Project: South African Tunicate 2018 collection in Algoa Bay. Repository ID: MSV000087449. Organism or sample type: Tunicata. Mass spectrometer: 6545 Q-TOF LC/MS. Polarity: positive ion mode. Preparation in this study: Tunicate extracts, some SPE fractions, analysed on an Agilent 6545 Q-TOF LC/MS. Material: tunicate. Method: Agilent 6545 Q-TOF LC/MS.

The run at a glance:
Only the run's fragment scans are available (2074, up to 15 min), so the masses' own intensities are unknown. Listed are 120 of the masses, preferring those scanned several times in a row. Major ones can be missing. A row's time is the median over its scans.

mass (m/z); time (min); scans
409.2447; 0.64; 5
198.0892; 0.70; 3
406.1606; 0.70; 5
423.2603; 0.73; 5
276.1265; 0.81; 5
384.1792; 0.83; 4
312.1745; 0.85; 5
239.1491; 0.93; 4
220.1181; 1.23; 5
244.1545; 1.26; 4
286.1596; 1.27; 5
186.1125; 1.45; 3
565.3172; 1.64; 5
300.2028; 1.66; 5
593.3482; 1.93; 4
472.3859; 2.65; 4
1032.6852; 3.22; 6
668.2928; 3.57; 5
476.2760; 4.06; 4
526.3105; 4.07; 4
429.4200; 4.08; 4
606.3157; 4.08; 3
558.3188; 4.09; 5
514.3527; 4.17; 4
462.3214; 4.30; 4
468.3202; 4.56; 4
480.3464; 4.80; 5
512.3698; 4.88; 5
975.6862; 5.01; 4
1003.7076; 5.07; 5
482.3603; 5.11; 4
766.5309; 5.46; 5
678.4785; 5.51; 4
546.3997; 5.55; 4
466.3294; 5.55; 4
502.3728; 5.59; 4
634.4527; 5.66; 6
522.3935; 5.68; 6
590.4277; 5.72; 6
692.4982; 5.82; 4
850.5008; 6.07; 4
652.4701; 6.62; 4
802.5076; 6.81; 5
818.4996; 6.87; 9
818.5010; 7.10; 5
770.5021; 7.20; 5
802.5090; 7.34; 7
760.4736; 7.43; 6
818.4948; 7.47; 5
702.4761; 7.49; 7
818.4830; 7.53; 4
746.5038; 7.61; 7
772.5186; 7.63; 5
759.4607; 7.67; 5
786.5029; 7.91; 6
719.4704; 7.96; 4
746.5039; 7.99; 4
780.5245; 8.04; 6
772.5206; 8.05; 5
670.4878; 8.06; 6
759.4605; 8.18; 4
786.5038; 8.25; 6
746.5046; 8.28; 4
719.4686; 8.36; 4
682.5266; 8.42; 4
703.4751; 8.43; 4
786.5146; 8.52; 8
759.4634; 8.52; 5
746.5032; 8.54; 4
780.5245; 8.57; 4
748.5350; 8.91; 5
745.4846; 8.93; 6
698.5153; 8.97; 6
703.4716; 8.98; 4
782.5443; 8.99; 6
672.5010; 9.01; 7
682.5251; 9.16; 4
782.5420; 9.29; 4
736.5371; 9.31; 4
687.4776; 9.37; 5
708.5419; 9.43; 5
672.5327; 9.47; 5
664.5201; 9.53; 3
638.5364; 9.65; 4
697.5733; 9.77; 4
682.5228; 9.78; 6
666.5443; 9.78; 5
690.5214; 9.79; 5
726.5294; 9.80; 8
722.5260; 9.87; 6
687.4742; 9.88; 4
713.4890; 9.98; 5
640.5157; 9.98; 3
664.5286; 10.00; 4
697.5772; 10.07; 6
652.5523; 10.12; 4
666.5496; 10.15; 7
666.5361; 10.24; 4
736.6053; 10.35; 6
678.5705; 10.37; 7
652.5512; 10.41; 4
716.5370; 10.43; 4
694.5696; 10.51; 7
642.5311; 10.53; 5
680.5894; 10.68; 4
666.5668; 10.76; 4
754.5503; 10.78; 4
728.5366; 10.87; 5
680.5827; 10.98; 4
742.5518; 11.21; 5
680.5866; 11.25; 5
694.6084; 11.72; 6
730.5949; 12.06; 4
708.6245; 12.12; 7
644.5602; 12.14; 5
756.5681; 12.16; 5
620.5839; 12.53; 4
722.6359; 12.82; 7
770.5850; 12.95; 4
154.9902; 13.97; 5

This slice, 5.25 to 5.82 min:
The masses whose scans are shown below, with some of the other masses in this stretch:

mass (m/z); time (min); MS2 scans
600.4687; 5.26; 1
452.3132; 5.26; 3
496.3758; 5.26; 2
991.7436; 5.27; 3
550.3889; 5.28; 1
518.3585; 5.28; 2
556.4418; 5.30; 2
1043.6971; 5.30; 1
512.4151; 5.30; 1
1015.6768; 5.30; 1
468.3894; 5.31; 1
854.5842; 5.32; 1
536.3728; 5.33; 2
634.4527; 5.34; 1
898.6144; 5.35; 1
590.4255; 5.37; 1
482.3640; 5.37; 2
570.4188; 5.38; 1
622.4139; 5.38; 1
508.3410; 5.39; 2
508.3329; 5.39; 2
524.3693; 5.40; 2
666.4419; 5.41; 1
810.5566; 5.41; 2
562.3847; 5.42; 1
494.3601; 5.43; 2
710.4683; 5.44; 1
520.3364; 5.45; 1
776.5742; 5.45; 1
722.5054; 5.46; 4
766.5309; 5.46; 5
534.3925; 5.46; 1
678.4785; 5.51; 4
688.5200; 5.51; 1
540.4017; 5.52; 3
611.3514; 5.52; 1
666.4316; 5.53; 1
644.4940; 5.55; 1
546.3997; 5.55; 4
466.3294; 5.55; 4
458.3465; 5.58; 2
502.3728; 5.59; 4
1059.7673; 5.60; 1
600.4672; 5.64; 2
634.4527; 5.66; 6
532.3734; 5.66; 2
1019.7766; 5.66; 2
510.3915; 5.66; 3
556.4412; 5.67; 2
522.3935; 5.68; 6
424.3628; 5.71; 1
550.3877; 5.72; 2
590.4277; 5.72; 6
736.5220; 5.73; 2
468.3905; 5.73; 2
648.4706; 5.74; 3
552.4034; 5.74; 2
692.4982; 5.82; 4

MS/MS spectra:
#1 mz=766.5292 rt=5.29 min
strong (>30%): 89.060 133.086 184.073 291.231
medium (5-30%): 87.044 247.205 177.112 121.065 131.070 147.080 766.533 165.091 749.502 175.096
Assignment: Small ions: 89.060 C4H9O2+, 87.044 C4H7O2+. Formula: undetermined. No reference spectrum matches.

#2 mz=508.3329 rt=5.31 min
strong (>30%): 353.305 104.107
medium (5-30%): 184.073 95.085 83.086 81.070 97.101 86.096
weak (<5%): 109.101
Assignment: Small ions: 104.107 C5H14NO+, 97.101 C7H13+, 95.085 C7H11+, 86.096 C5H12N+, 83.086 C6H11+, 81.070 C6H9+. Formula: undetermined. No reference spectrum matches.

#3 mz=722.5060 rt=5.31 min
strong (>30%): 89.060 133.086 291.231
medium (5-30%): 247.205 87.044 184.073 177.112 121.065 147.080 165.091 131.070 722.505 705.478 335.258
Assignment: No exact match. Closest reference: Nonoxynol-9, CCCCCCCCCc1ccc(OCCOCCOCCOCCOCCOCCOCCOCCOCCO)cc1 ([M+NH4]+ 634.4525), shifted by +88.0524 (+C4H8O2). So [M+NH4]+ of C37H68O12. Treat the relationship as a lead only.
Annotated peaks:
- 722.505 C37H72NO12+ (precursor)
- 705.478 C37H69O12+ (loss of NH3)
- 335.258 C21H35O3+
- 291.231 C19H31O2+
- 247.205 C17H27O+
- 177.112 C8H17O4+
- 165.091 C10H13O2+
- 147.080 C10H11O+
- 133.086 C6H13O3+
- 131.070 C6H11O3+
- 121.065 C8H9O+
- 89.060 C4H9O2+
- 87.044 C4H7O2+

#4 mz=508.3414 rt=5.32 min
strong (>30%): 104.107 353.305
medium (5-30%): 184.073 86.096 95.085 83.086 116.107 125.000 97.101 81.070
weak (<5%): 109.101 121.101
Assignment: A weak lead: LPC 17:1 or its isomer PC O-17:1, C25H50NO7P, [M+H]+. (p = 0.51).
Annotated peaks:
- 353.305 C22H41O3+
- 125.000 C2H6O4P+
- 121.101 C9H13+
- 116.107 C6H14NO+
- 109.101 C8H13+
- 104.107 C5H14NO+
- 97.101 C7H13+
- 95.085 C7H11+
- 86.096 C5H12N+
- 83.086 C6H11+
- 81.070 C6H9+

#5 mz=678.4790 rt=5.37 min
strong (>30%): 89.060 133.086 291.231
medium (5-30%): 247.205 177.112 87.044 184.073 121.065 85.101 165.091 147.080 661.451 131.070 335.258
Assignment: Tentatively CCCCCCCCCc1ccc(OCCOCCOCCOCCOCCOCCOCCOCCOCCOCCO)cc1 or a related isomer (C35H64O11, [M+NH4]+). (p = 0.52).
Annotated peaks:
- 661.451 C35H65O11+ (loss of NH3)
- 335.258 C21H35O3+
- 291.231 C19H31O2+
- 247.205 C17H27O+
- 177.112 C8H17O4+
- 165.091 C10H13O2+
- 147.080 C10H11O+
- 133.086 C6H13O3+
- 131.070 C6H11O3+
- 121.065 C8H9O+
- 89.060 C4H9O2+
- 87.044 C4H7O2+
- 85.101 C6H13+
Structure candidates for C35H64O11 [M+NH4]+, most likely first:
- CCCCCCCCCc1ccc(OCCOCCOCCOCCOCCOCCOCCOCCOCCOCCO)cc1 18%
- CCCCCCC(C)(C)c1ccc(OCCOCCOCCOCCOCCOCCOCCOCCOCCOCCO)cc1 14%
- CC(C)CC(C)CC(C)c1ccc(OCCOCCOCCOCCOCCOCCOCCOCCOCCOCCO)cc1 6%
- none of these 62%

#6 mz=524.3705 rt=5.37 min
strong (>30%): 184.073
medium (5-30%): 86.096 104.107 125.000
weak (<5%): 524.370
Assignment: Fragments are those of a lysophosphatidylcholine. Mass fits LPC 18:0, C26H54NO7P, as [M+H]+.
Annotated peaks:
- 524.370 C26H55NO7P+ (precursor)
- 125.000 C2H6O4P+
- 104.107 C5H14NO+
- 86.096 C5H12N+

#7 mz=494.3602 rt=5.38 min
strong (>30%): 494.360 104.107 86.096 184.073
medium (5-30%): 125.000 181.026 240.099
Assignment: Lipid LPC O-17:1 (C25H52NO6P, [M+H]+); chains and positions are not fixed. (p = 0.97).
Annotated peaks:
- 494.360 C25H53NO6P+ (precursor)
- 240.099 C8H19NO5P+
- 181.026 C5H10O5P+
- 125.000 C2H6O4P+
- 104.107 C5H14NO+
- 86.096 C5H12N+

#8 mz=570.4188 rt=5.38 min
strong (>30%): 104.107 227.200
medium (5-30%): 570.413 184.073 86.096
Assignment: Small ions: 104.107 C5H14NO+, 86.096 C5H12N+. Tentative formulas, best first: C28H60NO10+, score 0.12. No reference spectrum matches.

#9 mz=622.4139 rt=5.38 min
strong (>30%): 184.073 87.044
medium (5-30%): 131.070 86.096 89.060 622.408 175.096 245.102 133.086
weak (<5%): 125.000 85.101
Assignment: Small ions: 89.060 C4H9O2+, 87.044 C4H7O2+, 86.096 C5H12N+. Formula: undetermined. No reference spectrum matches.

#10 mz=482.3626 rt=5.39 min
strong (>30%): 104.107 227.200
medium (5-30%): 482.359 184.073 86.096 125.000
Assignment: C24H53NO6P+; most likely C24H52NO6P as [M+H]+. No structure assigned. (p = 0.86). Likely class: Glycerophospholipids.
Annotated peaks:
- 482.359 C24H53NO6P+ (precursor)
- 227.200 C14H27O2+
- 125.000 C2H6O4P+
- 104.107 C5H14NO+
- 86.096 C5H12N+

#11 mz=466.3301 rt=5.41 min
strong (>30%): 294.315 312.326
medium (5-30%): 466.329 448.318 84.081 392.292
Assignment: C23H49NO6P+; most likely C23H48NO6P as [M+H]+. No structure assigned. (p = 0.97).
Annotated peaks:
- 466.329 C23H49NO6P+ (precursor)
- 448.318 C23H47NO5P+ (loss of H2O)
- 392.292 C20H43NO4P+ (loss of C3H6O2)
- 312.326 C20H42NO+
- 294.315 C20H40N+
- 84.081 C5H10N+

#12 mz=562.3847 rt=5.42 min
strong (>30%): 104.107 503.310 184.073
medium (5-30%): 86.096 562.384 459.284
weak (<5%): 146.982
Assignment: C27H58NNaO7P+; most likely C27H58NO7P as [M+Na]+. No structure assigned. (p = 0.98). Likely class: Glycerophospholipids.
Annotated peaks:
- 562.384 C27H58NNaO7P+ (precursor)
- 503.310 C24H49NaO7P+ (loss of C3H9N)
- 459.284 C22H45NaO6P+
- 146.982 C2H5NaO4P+
- 104.107 C5H14NO+
- 86.096 C5H12N+

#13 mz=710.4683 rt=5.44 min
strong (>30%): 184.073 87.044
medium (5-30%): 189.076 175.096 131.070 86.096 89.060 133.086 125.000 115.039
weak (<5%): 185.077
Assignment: Small ions: 115.039 C5H7O3+, 89.060 C4H9O2+, 87.044 C4H7O2+, 86.096 C5H12N+. Formula: undetermined. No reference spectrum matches.

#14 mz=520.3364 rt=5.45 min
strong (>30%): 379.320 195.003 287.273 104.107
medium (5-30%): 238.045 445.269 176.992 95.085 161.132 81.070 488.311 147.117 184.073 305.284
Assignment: Best ion formula, uncertain: C26H51NO7P+. (p = 0.50).
Annotated peaks:
- 488.311 C25H47NO6P+ (loss of CH4O)
- 445.269 C23H42O6P+ (loss of C3H9NO)
- 379.320 C24H43O3+
- 305.284 C21H37O+
- 287.273 C21H35+
- 161.132 C12H17+
- 147.117 C11H15+
- 104.107 C5H14NO+
- 95.085 C7H11+
- 81.070 C6H9+

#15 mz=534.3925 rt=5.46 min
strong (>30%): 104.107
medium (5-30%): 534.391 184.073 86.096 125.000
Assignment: Composition C28H57NO6P+; not identified further. (p = 0.99).
Annotated peaks:
- 534.391 C28H57NO6P+ (precursor)
- 125.000 C2H6O4P+
- 104.107 C5H14NO+
- 86.096 C5H12N+

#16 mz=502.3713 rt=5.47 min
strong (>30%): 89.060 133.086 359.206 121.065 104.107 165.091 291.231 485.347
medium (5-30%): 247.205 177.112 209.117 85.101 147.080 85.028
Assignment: Composition C27H52NO7+; not identified further. (p = 1.00). Likely class: Benzene and substituted derivatives.
Annotated peaks:
- 485.347 C27H49O7+ (loss of NH3)
- 359.206 C18H31O7+
- 247.205 C17H27O+
- 209.117 C12H17O3+
- 165.091 C10H13O2+
- 147.080 C10H11O+
- 121.065 C8H9O+
- 85.101 C6H13+
- 85.028 C4H5O2+

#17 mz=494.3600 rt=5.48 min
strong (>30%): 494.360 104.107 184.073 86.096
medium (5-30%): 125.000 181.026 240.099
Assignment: Lipid LPC O-17:1 (C25H52NO6P, [M+H]+); chains and positions are not fixed. (p = 0.97).
Annotated peaks:
- 494.360 C25H53NO6P+ (precursor)
- 240.099 C8H19NO5P+
- 181.026 C5H10O5P+
- 125.000 C2H6O4P+
- 104.107 C5H14NO+
- 86.096 C5H12N+

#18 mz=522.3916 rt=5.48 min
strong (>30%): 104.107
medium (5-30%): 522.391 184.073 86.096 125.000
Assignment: Lipid LPC O-19:1 (C27H56NO6P, [M+H]+); chains and positions are not fixed. (p = 0.95).
Annotated peaks:
- 522.391 C27H57NO6P+ (precursor)
- 125.000 C2H6O4P+
- 104.107 C5H14NO+
- 86.096 C5H12N+

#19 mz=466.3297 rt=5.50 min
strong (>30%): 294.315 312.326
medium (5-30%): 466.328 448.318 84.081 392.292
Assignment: C23H49NO6P+; most likely C23H48NO6P as [M+H]+. No structure assigned. (p = 0.97). Likely class: Glycerophospholipids.
Annotated peaks:
- 466.328 C23H49NO6P+ (precursor)
- 448.318 C23H47NO5P+ (loss of H2O)
- 392.292 C20H43NO4P+ (loss of C3H6O2)
- 312.326 C20H42NO+
- 294.315 C20H40N+
- 84.081 C5H10N+

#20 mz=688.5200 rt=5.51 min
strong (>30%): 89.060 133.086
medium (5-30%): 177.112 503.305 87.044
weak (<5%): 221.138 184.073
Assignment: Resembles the [M+NH4]+ spectrum of Polidocanol (CCCCCCCCCCCCOCCOCCOCCOCCOCCOCCOCCOCCOCCO, m/z 600.4681); the precursor differs by +C4H8O2. So [M+NH4]+ of C34H70O12. The scaffold is a hypothesis.
Annotated peaks:
- 503.305 C22H47O12+
- 221.138 C10H21O5+
- 177.112 C8H17O4+
- 133.086 C6H13O3+
- 89.060 C4H9O2+
- 87.044 C4H7O2+

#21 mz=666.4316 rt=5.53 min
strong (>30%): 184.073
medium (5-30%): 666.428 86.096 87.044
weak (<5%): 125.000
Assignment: A weak lead: PC 25:1;O2, C33H64NO10P, [M+H]+. (p = 0.68).
Annotated peaks:
- 666.428 C33H65NO10P+ (precursor)
- 125.000 C2H6O4P+
- 87.044 C4H7O2+
- 86.096 C5H12N+

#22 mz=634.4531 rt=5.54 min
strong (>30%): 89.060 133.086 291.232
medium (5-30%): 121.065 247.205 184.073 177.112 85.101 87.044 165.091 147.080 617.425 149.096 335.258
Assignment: Level 2: Nonoxynol-9 | C33H60O10 | [M+NH4]+ | CCCCCCCCCc1ccc(OCCOCCOCCOCCOCCOCCOCCOCCOCCO)cc1. Compound class: Phenol ethers.
Annotated peaks:
- 617.425 C33H61O10+ (loss of NH3)
- 335.258 C21H35O3+
- 291.232 C19H31O2+
- 247.205 C17H27O+
- 177.112 C8H17O4+
- 165.091 C10H13O2+
- 149.096 C10H13O+
- 147.080 C10H11O+
- 133.086 C6H13O3+
- 121.065 C8H9O+
- 89.060 C4H9O2+
- 87.044 C4H7O2+
- 85.101 C6H13+

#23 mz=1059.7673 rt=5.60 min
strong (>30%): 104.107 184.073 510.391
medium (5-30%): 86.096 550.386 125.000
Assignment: Small ions: 104.107 C5H14NO+, 86.096 C5H12N+. Formula: undetermined. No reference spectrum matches.

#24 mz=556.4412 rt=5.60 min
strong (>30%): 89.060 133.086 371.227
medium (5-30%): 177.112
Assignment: Likely Octaethylene glycol monododecyl ether, CCCCCCCCCCCCOCCOCCOCCOCCOCCOCCOCCOCCO or a close isomer (C28H58O9, [M+NH4]+). (p = 0.75). Likely class: Organooxygen compounds.
Annotated peaks:
- 371.227 C16H35O9+
- 177.112 C8H17O4+
- 133.086 C6H13O3+
- 89.060 C4H9O2+

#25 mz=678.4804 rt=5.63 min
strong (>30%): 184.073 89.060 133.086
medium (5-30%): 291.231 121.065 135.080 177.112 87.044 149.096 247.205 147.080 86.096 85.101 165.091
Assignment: Small ions: 89.060 C4H9O2+, 87.044 C4H7O2+, 86.096 C5H12N+, 85.101 C6H13+. Formula: undetermined. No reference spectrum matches.

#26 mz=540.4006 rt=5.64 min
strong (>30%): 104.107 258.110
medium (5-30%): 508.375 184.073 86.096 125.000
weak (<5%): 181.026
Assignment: Best ion formula, uncertain: C27H59NO7P+. This ion alone may not settle the call. (p = 0.60).
Annotated peaks:
- 508.375 C26H55NO6P+ (loss of CH4O)
- 258.110 C8H21NO6P+
- 181.026 C5H10O5P+
- 125.000 C2H6O4P+
- 104.107 C5H14NO+
- 86.096 C5H12N+

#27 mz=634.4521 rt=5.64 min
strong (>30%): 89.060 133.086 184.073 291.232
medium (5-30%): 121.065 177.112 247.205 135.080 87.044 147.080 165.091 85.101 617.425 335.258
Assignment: Precursor loses NH3 to 617.425. Small ions: 89.060 C4H9O2+, 87.044 C4H7O2+, 85.101 C6H13+. Formula: undetermined. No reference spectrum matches.

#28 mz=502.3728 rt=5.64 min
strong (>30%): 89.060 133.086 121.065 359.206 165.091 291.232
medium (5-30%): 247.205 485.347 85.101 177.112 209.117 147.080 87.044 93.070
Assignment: C27H52NO7+; most likely C27H48O7 as [M+NH4]+. No structure assigned. (p = 1.00). Likely class: Benzene and substituted derivatives.
Annotated peaks:
- 485.347 C27H49O7+ (loss of NH3)
- 359.206 C18H31O7+
- 247.205 C17H27O+
- 209.117 C12H17O3+
- 165.091 C10H13O2+
- 147.080 C10H11O+
- 121.065 C8H9O+
- 93.070 C7H9+
- 87.044 C4H7O2+
- 85.101 C6H13+
Structure candidates for C27H48O7 [M+NH4]+, most likely first:
- CCCCCCC(C)(C)c1ccc(OCCOCCOCCOCCOCCOCCO)cc1 21%
- CCCCCCCCCc1ccc(OCCOCCOCCOCCOCCOCCO)cc1 14%
- none of these 65%

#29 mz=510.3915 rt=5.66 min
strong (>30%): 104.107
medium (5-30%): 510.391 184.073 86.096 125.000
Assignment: Probably LPC O-18:0, C26H56NO6P, as [M+H]+. (p = 0.77).
Annotated peaks:
- 510.391 C26H57NO6P+ (precursor)
- 125.000 C2H6O4P+
- 104.107 C5H14NO+
- 86.096 C5H12N+

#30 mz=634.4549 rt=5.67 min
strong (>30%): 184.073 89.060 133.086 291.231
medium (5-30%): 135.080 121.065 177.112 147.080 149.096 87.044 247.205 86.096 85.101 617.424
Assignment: Small ions: 89.060 C4H9O2+, 87.044 C4H7O2+, 86.096 C5H12N+, 85.101 C6H13+. Formula: undetermined. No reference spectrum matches.

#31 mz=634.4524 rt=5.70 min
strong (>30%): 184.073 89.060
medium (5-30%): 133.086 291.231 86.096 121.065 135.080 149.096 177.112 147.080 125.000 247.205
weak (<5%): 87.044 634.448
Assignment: Small ions: 89.060 C4H9O2+, 86.096 C5H12N+. Formula: undetermined. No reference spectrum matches.

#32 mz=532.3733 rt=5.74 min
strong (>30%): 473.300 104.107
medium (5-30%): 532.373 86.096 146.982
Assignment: Appears at about the same time as scan 29, and together they fit one molecule, C26H56NO6P, as [M+H]+ there and [M+Na]+ here. Probably LPC O-18:0, C26H56NO6P, as [M+Na]+. (p = 0.84).
Annotated peaks:
- 532.373 C26H56NNaO6P+ (precursor)
- 473.300 C23H47NaO6P+ (loss of C3H9N)
- 146.982 C2H5NaO4P+
- 104.107 C5H14NO+
- 86.096 C5H12N+

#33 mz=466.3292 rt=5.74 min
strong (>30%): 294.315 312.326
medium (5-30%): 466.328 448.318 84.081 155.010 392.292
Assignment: C23H49NO6P+; most likely C23H48NO6P as [M+H]+. No structure assigned. (p = 0.97). Likely class: Glycerophospholipids.
Annotated peaks:
- 466.328 C23H49NO6P+ (precursor)
- 448.318 C23H47NO5P+ (loss of H2O)
- 392.292 C20H43NO4P+ (loss of C3H6O2)
- 312.326 C20H42NO+
- 294.315 C20H40N+
- 155.010 C3H8O5P+
- 84.081 C5H10N+

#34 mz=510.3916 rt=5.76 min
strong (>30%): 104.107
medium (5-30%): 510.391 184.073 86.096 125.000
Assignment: Probably LPC O-18:0, C26H56NO6P, as [M+H]+. (p = 0.77).
Annotated peaks:
- 510.391 C26H57NO6P+ (precursor)
- 125.000 C2H6O4P+
- 104.107 C5H14NO+
- 86.096 C5H12N+

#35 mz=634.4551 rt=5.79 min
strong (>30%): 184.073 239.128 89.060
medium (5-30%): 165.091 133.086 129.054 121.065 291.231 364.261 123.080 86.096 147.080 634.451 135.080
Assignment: Small ions: 89.060 C4H9O2+, 86.096 C5H12N+. Formula: undetermined. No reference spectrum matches.

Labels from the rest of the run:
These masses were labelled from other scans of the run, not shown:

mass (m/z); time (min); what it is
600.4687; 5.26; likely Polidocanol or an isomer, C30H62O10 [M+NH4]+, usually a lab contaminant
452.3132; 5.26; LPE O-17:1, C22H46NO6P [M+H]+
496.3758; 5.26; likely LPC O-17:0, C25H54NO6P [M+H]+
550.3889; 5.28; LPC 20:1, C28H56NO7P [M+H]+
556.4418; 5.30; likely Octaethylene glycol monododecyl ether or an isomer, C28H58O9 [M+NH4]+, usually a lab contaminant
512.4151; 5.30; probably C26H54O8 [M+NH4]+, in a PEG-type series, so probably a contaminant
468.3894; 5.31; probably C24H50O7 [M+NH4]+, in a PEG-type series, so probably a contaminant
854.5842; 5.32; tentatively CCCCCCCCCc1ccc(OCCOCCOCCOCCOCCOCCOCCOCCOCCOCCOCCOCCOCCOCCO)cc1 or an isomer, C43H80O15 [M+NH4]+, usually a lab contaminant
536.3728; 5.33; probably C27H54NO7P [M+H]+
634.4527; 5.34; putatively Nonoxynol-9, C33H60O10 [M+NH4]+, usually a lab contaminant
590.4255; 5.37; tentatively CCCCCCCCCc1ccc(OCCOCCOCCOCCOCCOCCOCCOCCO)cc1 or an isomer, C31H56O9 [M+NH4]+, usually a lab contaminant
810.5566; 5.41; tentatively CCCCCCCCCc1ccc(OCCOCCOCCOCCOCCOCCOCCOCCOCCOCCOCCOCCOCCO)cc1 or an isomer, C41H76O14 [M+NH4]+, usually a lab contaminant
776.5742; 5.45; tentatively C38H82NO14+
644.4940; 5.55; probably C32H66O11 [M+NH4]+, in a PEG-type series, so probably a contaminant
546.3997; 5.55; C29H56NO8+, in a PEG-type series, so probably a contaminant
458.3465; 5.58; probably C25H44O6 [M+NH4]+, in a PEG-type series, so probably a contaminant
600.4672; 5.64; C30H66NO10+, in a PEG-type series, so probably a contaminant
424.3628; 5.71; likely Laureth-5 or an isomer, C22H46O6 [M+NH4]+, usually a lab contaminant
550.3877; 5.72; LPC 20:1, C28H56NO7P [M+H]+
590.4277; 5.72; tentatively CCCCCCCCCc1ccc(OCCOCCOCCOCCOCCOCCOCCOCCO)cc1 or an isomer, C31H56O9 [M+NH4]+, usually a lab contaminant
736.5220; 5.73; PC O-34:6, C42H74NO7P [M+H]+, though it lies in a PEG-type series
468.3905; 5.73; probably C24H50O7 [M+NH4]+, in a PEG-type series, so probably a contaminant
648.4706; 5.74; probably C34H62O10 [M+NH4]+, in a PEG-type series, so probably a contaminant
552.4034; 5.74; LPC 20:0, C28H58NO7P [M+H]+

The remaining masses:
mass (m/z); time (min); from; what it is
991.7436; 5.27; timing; probably [2M+H]+ of the molecule that gives 496.3758 (likely LPC O-17:0)
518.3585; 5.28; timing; probably [M+Na]+ of the molecule that gives 496.3758 (likely LPC O-17:0)
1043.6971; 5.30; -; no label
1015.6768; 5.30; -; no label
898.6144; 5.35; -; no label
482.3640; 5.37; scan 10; probably C24H52NO6P [M+H]+
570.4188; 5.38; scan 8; no label
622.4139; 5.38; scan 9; no label
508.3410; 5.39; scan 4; tentatively LPC 17:1 or its isomer PC O-17:1, C25H50NO7P [M+H]+
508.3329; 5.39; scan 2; no label
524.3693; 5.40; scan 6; LPC 18:0, C26H54NO7P [M+H]+
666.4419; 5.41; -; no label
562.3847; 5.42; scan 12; probably C27H58NO7P [M+Na]+
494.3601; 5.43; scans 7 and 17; LPC O-17:1, C25H52NO6P [M+H]+
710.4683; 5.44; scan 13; no label
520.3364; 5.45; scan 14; tentatively C26H51NO7P+
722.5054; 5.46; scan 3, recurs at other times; probably C37H68O12 [M+NH4]+ (perhaps background, or a peak's tail)
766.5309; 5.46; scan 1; no label
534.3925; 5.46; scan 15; C28H57NO6P+
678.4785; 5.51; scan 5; tentatively CCCCCCCCCc1ccc(OCCOCCOCCOCCOCCOCCOCCOCCOCCOCCO)cc1 or an isomer, C35H64O11 [M+NH4]+, usually a lab contaminant
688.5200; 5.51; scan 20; probably C34H70O12 [M+NH4]+, in a PEG-type series, so probably a contaminant
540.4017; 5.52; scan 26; tentatively C27H59NO7P+
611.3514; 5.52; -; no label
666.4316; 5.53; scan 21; tentatively PC 25:1;O2, C33H64NO10P [M+H]+
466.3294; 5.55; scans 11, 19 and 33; probably C23H48NO6P [M+H]+
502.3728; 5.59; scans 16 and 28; probably C27H48O7 [M+NH4]+, in a PEG-type series, so probably a contaminant
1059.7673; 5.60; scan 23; no label
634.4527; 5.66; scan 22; putatively Nonoxynol-9, C33H60O10 [M+NH4]+, usually a lab contaminant
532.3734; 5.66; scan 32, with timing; probably [M+Na]+ of the molecule that gives 510.3915 (likely LPC O-18:0)
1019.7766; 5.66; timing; probably [2M+H]+ of the molecule that gives 510.3915 (likely LPC O-18:0)
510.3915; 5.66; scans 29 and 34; likely LPC O-18:0, C26H56NO6P [M+H]+
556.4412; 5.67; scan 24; likely Octaethylene glycol monododecyl ether or an isomer, C28H58O9 [M+NH4]+, usually a lab contaminant
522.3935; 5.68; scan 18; LPC O-19:1, C27H56NO6P [M+H]+
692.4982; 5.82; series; likely a PEG-type polymer or detergent, one of a series with steps of C2H4O

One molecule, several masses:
- At 5.26 min, 3 masses probably come from one molecule, likely LPC O-17:0 (C25H54NO6P): 496.3758 [M+H]+, 518.3585 [M+Na]+ and 991.7436 [2M+H]+.
- At 5.66 min, 3 masses probably come from one molecule, likely LPC O-18:0 (C26H56NO6P): 510.3915 [M+H]+, 532.3734 [M+Na]+ and 1019.7766 [2M+H]+.